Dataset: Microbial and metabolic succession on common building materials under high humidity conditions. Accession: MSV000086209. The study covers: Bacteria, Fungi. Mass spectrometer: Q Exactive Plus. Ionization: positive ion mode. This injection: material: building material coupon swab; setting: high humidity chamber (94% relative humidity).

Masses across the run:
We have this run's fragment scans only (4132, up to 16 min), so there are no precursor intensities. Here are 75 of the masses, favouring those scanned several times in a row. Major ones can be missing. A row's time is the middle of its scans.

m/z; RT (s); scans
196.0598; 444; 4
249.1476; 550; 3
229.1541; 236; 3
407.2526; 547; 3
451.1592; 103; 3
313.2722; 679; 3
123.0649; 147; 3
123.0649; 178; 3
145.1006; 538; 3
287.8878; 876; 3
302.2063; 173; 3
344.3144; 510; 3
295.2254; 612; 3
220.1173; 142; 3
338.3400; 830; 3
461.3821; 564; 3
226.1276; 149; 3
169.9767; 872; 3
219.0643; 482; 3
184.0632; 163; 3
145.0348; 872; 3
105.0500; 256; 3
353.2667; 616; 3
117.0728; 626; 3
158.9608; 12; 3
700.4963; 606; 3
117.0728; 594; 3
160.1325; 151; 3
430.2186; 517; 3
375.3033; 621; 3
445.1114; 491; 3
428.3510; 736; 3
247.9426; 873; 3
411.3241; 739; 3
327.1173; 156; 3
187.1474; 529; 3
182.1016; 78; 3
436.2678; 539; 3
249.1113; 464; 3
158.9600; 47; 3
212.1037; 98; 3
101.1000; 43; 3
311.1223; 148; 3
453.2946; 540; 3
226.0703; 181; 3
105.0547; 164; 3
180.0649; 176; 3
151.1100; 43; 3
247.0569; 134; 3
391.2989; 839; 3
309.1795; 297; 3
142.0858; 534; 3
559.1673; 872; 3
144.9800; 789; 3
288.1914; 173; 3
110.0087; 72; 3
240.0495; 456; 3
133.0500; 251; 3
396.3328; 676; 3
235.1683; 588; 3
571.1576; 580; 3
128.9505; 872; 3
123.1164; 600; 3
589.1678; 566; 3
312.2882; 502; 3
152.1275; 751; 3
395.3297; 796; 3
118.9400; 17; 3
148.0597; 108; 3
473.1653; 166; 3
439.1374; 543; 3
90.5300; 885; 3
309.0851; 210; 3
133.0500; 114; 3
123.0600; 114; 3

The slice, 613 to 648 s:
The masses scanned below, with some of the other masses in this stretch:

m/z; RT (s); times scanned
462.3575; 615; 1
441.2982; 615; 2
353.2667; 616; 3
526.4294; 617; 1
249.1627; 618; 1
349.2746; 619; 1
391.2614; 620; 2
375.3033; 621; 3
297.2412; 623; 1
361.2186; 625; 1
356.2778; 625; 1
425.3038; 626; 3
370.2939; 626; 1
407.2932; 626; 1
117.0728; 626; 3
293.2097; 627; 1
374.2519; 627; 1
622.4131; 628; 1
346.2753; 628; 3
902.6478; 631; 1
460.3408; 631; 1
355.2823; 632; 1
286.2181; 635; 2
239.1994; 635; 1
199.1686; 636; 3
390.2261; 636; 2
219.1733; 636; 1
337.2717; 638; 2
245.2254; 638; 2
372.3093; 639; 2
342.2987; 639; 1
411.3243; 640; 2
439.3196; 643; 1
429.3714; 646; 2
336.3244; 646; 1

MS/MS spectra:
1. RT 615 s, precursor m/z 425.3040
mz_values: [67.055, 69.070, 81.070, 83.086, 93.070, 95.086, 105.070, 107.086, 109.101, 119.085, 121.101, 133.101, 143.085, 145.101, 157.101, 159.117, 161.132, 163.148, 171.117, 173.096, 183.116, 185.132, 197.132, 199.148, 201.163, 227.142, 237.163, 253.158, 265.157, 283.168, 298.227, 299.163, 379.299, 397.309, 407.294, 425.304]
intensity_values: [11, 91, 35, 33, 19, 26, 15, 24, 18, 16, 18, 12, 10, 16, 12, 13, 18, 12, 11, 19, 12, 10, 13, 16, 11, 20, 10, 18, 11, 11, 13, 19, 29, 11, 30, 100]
The ion is C28H41O3+.
Peaks:
  67.055: C5H7+
  69.070: C5H9+
  81.070: C6H9+
  83.086: C6H11+
  93.070: C7H9+
  95.086: C7H11+
  105.070: C8H9+
  107.086: C8H11+
  109.101: C8H13+
  119.085: C9H11+
  121.101: C9H13+
  133.101: C10H13+
  143.085: C11H11+
  145.101: C11H13+
  157.101: C12H13+
  159.117: C12H15+
  161.132: C12H17+
  163.148: C12H19+
  171.117: C13H15+
  173.096: C12H13O+
  183.116: C14H15+
  185.132: C14H17+
  197.132: C15H17+
  199.148: C15H19+
  227.142: C16H19O+
  237.163: C18H21+
  253.158: C18H21O+
  265.157: C19H21O+
  283.168: C19H23O2+
  299.163: C19H23O3+
  379.299: C27H39O+ (loss of CH2O2)
  397.309: C27H41O2+ (loss of CO)
  407.294: C28H39O2+ (loss of H2O)
  425.304: C28H41O3+ (precursor)

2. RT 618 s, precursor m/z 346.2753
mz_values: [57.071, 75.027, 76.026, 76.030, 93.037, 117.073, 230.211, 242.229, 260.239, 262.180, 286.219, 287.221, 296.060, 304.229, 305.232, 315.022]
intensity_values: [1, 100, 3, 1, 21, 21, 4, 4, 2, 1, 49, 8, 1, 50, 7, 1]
Precursor loses C3H6 to 304.229. Tentative formulas, best first: C19H40NO2S+ 0.12. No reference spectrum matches.

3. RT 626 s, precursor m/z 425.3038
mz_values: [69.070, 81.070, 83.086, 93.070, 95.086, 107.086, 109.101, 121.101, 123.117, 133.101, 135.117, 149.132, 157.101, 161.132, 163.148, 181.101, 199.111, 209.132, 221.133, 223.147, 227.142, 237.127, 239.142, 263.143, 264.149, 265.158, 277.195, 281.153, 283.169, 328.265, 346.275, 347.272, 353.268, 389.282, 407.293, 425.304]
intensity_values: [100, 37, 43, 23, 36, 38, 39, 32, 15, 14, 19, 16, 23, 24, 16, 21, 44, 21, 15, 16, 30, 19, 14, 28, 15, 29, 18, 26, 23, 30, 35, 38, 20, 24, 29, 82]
Tentative composition C28H41O3+.
Peaks:
  69.070: C5H9+
  81.070: C6H9+
  83.086: C6H11+
  93.070: C7H9+
  95.086: C7H11+
  107.086: C8H11+
  109.101: C8H13+
  121.101: C9H13+
  123.117: C9H15+
  133.101: C10H13+
  135.117: C10H15+
  149.132: C11H17+
  157.101: C12H13+
  161.132: C12H17+
  163.148: C12H19+
  181.101: C14H13+
  199.111: C14H15O+
  209.132: C16H17+
  221.133: C17H17+
  227.142: C16H19O+
  237.127: C17H17O+
  239.142: C17H19O+
  265.158: C19H21O+
  277.195: C21H25+
  281.153: C19H21O2+
  283.169: C19H23O2+
  347.272: C26H35+ (loss of C2H6O3)
  389.282: C28H37O+ (loss of 2 H2O)
  407.293: C28H39O2+ (loss of H2O)
  425.304: C28H41O3+ (precursor)

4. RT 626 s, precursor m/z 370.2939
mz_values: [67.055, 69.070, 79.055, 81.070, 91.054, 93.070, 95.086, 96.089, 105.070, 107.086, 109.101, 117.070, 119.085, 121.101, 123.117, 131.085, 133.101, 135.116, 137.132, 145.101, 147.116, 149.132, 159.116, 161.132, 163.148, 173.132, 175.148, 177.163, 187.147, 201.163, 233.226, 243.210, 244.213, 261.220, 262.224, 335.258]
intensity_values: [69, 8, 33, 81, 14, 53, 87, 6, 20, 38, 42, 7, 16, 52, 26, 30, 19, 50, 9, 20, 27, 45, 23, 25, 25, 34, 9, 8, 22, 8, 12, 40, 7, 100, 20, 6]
Level 3: C21H36O4 | [M+NH4]+ | MG 18:3 or isomer.
Peaks:
  79.055: C6H7+
  81.070: C6H9+
  91.054: C7H7+
  93.070: C7H9+
  95.086: C7H11+
  105.070: C8H9+
  107.086: C8H11+
  109.101: C8H13+
  117.070: C9H9+
  119.085: C9H11+
  121.101: C9H13+
  123.117: C9H15+
  131.085: C10H11+
  133.101: C10H13+
  135.116: C10H15+
  145.101: C11H13+
  147.116: C11H15+
  149.132: C11H17+
  159.116: C12H15+
  161.132: C12H17+
  163.148: C12H19+
  173.132: C13H17+
  175.148: C13H19+
  243.210: C18H27+
  261.220: C18H29O+

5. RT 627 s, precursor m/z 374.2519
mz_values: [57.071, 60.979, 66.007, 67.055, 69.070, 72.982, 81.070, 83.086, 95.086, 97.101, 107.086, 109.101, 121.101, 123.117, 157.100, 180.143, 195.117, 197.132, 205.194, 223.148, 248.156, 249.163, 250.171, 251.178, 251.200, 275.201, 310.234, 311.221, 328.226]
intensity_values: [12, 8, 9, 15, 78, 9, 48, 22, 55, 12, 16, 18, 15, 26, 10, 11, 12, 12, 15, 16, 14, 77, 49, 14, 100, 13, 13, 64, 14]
Tentative composition C19H36NO6+.
Peaks:
  57.071: C4H9+
  67.055: C5H7+
  69.070: C5H9+
  81.070: C6H9+
  83.086: C6H11+
  95.086: C7H11+
  97.101: C7H13+
  107.086: C8H11+
  109.101: C8H13+
  121.101: C9H13+
  123.117: C9H15+
  157.100: C12H13+
  195.117: C15H15+
  197.132: C15H17+
  205.194: C15H25+
  251.200: C16H27O2+
  275.201: C18H27O2+
  311.221: C18H31O4+ (loss of CH5NO2)

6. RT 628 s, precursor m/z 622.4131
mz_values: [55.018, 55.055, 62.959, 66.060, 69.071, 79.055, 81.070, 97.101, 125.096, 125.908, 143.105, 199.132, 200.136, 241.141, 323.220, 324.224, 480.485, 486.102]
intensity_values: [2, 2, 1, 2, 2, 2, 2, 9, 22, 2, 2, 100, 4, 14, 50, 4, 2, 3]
Low-mass fragments fit 125.096 C8H13O+, 97.101 C7H13+. No formula scored well. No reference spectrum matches.

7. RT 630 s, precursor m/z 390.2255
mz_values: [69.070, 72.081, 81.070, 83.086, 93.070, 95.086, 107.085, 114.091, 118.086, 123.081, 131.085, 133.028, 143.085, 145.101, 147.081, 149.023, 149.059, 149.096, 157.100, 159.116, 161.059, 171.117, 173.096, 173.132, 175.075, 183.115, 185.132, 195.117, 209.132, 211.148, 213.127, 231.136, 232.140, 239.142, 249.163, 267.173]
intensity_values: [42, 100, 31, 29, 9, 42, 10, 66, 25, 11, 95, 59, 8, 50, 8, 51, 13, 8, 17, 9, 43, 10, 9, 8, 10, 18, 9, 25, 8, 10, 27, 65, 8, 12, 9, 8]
The ion is C22H32NO5+.
Peaks:
  69.070: C5H9+
  72.081: C4H10N+
  81.070: C6H9+
  83.086: C6H11+
  93.070: C7H9+
  95.086: C7H11+
  107.085: C8H11+
  114.091: C6H12NO+
  118.086: C5H12NO2+
  123.081: C8H11O+
  131.085: C10H11+
  133.028: C8H5O2+
  143.085: C11H11+
  145.101: C11H13+
  147.081: C10H11O+
  149.023: C8H5O3+
  149.059: C9H9O2+
  149.096: C10H13O+
  157.100: C12H13+
  159.116: C12H15+
  161.059: C10H9O2+
  171.117: C13H15+
  173.096: C12H13O+
  173.132: C13H17+
  175.075: C11H11O2+
  185.132: C14H17+
  195.117: C15H15+
  209.132: C16H17+
  211.148: C16H19+
  213.127: C15H17O+
  239.142: C17H19O+
  249.163: C19H21+
  267.173: C19H23O+

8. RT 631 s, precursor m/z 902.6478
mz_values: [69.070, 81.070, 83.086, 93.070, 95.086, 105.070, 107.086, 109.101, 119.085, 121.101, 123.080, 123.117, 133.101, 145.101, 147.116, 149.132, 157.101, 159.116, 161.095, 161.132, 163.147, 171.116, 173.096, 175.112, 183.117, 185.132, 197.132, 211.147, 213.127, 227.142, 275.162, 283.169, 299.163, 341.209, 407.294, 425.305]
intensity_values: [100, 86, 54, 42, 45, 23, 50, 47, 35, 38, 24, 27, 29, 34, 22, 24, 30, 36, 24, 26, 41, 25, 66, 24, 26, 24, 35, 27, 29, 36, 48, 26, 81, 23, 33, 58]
Low-mass fragments fit 171.116 C13H15+, 163.147 C12H19+, 161.132 C12H17+, 159.116 C12H15+, 157.101 C12H13+, 149.132 C11H17+, 147.116 C11H15+, 145.101 C11H13+, 133.101 C10H13+, 123.117 C9H15+, 123.080 C8H11O+, 121.101 C9H13+, 119.085 C9H11+, 109.101 C8H13+, 107.086 C8H11+, 105.070 C8H9+, 95.086 C7H11+, 93.070 C7H9+, 83.086 C6H11+, 81.070 C6H9+, 69.070 C5H9+. No formula scored well. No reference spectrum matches.

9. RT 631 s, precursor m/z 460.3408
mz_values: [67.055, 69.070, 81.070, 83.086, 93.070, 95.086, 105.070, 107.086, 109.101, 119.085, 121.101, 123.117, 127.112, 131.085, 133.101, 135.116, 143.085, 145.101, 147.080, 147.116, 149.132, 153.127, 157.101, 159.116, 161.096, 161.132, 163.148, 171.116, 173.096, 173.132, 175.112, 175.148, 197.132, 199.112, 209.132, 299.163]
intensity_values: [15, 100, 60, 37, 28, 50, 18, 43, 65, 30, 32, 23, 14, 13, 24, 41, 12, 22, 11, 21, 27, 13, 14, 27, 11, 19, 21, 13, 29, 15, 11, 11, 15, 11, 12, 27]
Likely formula C28H42O4 ([M+NH4]+, ion C28H46NO4+).
Peaks:
  67.055: C5H7+
  69.070: C5H9+
  81.070: C6H9+
  83.086: C6H11+
  93.070: C7H9+
  95.086: C7H11+
  105.070: C8H9+
  107.086: C8H11+
  109.101: C8H13+
  119.085: C9H11+
  121.101: C9H13+
  123.117: C9H15+
  127.112: C8H15O+
  131.085: C10H11+
  133.101: C10H13+
  135.116: C10H15+
  143.085: C11H11+
  145.101: C11H13+
  147.080: C10H11O+
  147.116: C11H15+
  149.132: C11H17+
  153.127: C10H17O+
  157.101: C12H13+
  159.116: C12H15+
  161.096: C11H13O+
  161.132: C12H17+
  163.148: C12H19+
  171.116: C13H15+
  173.096: C12H13O+
  173.132: C13H17+
  175.112: C12H15O+
  175.148: C13H19+
  197.132: C15H17+
  199.112: C14H15O+
  209.132: C16H17+

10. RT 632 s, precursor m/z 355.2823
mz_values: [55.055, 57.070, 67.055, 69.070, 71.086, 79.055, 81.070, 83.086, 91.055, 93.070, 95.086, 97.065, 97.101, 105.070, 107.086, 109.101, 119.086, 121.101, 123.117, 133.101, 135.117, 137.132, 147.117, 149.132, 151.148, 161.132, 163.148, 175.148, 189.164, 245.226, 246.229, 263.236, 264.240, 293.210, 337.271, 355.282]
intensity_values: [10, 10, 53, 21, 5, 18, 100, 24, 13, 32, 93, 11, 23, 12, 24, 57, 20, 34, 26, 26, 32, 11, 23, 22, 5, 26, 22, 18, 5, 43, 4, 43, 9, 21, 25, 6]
The ion is C21H39O4+.
Peaks:
  55.055: C4H7+
  57.070: C4H9+
  67.055: C5H7+
  69.070: C5H9+
  71.086: C5H11+
  79.055: C6H7+
  81.070: C6H9+
  83.086: C6H11+
  91.055: C7H7+
  93.070: C7H9+
  95.086: C7H11+
  97.065: C6H9O+
  97.101: C7H13+
  105.070: C8H9+
  107.086: C8H11+
  109.101: C8H13+
  119.086: C9H11+
  121.101: C9H13+
  123.117: C9H15+
  133.101: C10H13+
  135.117: C10H15+
  137.132: C10H17+
  147.117: C11H15+
  149.132: C11H17+
  151.148: C11H19+
  161.132: C12H17+
  163.148: C12H19+
  175.148: C13H19+
  189.164: C14H21+
  245.226: C18H29+
  263.236: C18H31O+ (loss of C3H8O3)
  293.210: C18H29O3+
  355.282: C21H39O4+ (precursor)

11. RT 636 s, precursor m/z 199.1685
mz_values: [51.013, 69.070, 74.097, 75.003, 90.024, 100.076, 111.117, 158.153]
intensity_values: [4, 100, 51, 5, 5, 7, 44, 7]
Likely formula C12H22O2 ([M+H]+, ion C12H23O2+).
Peaks:
  69.070: C5H9+
  111.117: C8H15+ (loss of C4H8O2)

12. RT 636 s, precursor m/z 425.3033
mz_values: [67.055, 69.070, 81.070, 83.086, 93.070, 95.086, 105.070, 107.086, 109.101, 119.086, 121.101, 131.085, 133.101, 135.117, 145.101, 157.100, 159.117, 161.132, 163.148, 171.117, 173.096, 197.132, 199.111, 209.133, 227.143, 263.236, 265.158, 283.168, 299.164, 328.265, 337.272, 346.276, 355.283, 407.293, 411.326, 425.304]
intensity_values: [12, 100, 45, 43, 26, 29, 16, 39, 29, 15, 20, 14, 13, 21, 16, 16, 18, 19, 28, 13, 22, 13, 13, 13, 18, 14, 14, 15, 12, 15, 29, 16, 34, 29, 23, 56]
The ion is C28H41O3+. This scan alone may not settle the call.
Peaks:
  67.055: C5H7+
  69.070: C5H9+
  81.070: C6H9+
  83.086: C6H11+
  93.070: C7H9+
  95.086: C7H11+
  105.070: C8H9+
  107.086: C8H11+
  109.101: C8H13+
  119.086: C9H11+
  121.101: C9H13+
  131.085: C10H11+
  133.101: C10H13+
  135.117: C10H15+
  145.101: C11H13+
  157.100: C12H13+
  159.117: C12H15+
  161.132: C12H17+
  163.148: C12H19+
  171.117: C13H15+
  173.096: C12H13O+
  197.132: C15H17+
  199.111: C14H15O+
  209.133: C16H17+
  227.143: C16H19O+
  263.236: C18H31O+
  265.158: C19H21O+
  283.168: C19H23O2+
  299.164: C19H23O3+
  337.272: C21H37O3+ (loss of C7H4)
  407.293: C28H39O2+ (loss of H2O)
  425.304: C28H41O3+ (precursor)

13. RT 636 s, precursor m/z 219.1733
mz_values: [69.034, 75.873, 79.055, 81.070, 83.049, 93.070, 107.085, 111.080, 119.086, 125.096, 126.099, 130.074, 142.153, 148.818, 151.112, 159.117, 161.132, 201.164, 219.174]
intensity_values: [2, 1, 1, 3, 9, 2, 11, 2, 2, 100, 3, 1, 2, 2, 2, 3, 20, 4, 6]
The ion is C15H23O+.
Peaks:
  83.049: C5H7O+
  107.085: C8H11+
  125.096: C8H13O+ (loss of C7H10)
  161.132: C12H17+ (loss of C3H6O)
  219.174: C15H23O+ (precursor)

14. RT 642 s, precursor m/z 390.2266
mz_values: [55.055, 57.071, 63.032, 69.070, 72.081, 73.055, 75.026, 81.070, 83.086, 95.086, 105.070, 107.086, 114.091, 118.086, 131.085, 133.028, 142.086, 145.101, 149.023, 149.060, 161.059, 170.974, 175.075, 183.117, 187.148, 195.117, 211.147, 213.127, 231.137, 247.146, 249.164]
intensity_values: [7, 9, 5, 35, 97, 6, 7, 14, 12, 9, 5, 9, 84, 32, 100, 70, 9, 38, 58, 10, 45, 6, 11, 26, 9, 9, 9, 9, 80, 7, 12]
The ion is C22H32NO5+.
Peaks:
  55.055: C4H7+
  57.071: C4H9+
  69.070: C5H9+
  72.081: C4H10N+
  81.070: C6H9+
  83.086: C6H11+
  95.086: C7H11+
  105.070: C8H9+
  107.086: C8H11+
  114.091: C6H12NO+
  118.086: C5H12NO2+
  131.085: C10H11+
  133.028: C8H5O2+
  142.086: C7H12NO2+
  145.101: C11H13+
  149.023: C8H5O3+
  149.060: C9H9O2+
  161.059: C10H9O2+
  175.075: C11H11O2+
  183.117: C14H15+
  187.148: C14H19+
  195.117: C15H15+
  211.147: C16H19+
  213.127: C15H17O+
  231.137: C15H19O2+
  249.164: C19H21+

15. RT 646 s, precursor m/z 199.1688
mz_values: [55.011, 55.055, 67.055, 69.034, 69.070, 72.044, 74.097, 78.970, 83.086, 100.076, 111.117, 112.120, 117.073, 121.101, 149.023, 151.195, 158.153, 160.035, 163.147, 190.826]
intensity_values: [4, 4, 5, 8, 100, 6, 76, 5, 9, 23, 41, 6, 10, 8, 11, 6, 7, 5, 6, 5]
Likely formula C12H22O2 ([M+H]+, ion C12H23O2+).
Peaks:
  55.055: C4H7+
  67.055: C5H7+
  69.034: C4H5O+
  69.070: C5H9+
  83.086: C6H11+
  111.117: C8H15+ (loss of C4H8O2)
  121.101: C9H13+
  163.147: C12H19+ (loss of 2 H2O)

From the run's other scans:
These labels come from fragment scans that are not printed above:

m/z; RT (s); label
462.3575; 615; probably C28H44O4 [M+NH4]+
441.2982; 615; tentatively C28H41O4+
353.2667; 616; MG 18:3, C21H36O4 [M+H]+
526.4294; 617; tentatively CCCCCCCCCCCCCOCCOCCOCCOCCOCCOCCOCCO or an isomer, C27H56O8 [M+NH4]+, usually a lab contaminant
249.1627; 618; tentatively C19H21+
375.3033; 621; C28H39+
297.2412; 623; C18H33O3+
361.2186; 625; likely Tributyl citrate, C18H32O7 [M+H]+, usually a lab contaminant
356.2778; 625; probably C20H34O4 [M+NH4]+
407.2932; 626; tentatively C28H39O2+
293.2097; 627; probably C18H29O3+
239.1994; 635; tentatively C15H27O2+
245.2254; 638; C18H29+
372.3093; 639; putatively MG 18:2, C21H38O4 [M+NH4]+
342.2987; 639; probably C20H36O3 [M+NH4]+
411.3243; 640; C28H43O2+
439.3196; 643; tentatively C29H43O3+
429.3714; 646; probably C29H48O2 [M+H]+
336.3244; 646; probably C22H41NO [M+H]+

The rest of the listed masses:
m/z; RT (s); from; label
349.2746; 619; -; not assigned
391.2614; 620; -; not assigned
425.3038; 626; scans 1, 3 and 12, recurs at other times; C28H41O3+ (perhaps background, or a peak's tail)
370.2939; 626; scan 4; tentatively MG 18:3 or an isomer, C21H36O4 [M+NH4]+
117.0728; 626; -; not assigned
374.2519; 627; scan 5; tentatively C19H36NO6+
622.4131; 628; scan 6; not assigned
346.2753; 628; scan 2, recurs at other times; not assigned (perhaps background, or a peak's tail)
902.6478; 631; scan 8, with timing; probably [2M+NH4]+ of the molecule that gives 460.3408 (C28H42O4)
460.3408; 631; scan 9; probably C28H42O4 [M+NH4]+
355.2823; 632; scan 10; C21H39O4+
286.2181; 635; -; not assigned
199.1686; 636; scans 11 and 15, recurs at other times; probably C12H22O2 [M+H]+ (perhaps background, or a peak's tail)
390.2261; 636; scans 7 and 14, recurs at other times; C22H32NO5+ (perhaps background, or a peak's tail)
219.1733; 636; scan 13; C15H23O+
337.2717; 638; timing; probably [M+H-H2O]+ of the molecule that gives 372.3093 (putatively MG 18:2)

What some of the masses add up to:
- At 631 s, 2 masses probably come from one molecule, C28H42O4: 460.3408 [M+NH4]+ and 902.6478 [2M+NH4]+.
- At 639 s, 2 masses probably come from one molecule, putatively MG 18:2 (C21H38O4): 372.3093 [M+NH4]+ and 337.2717 [M+H-H2O]+.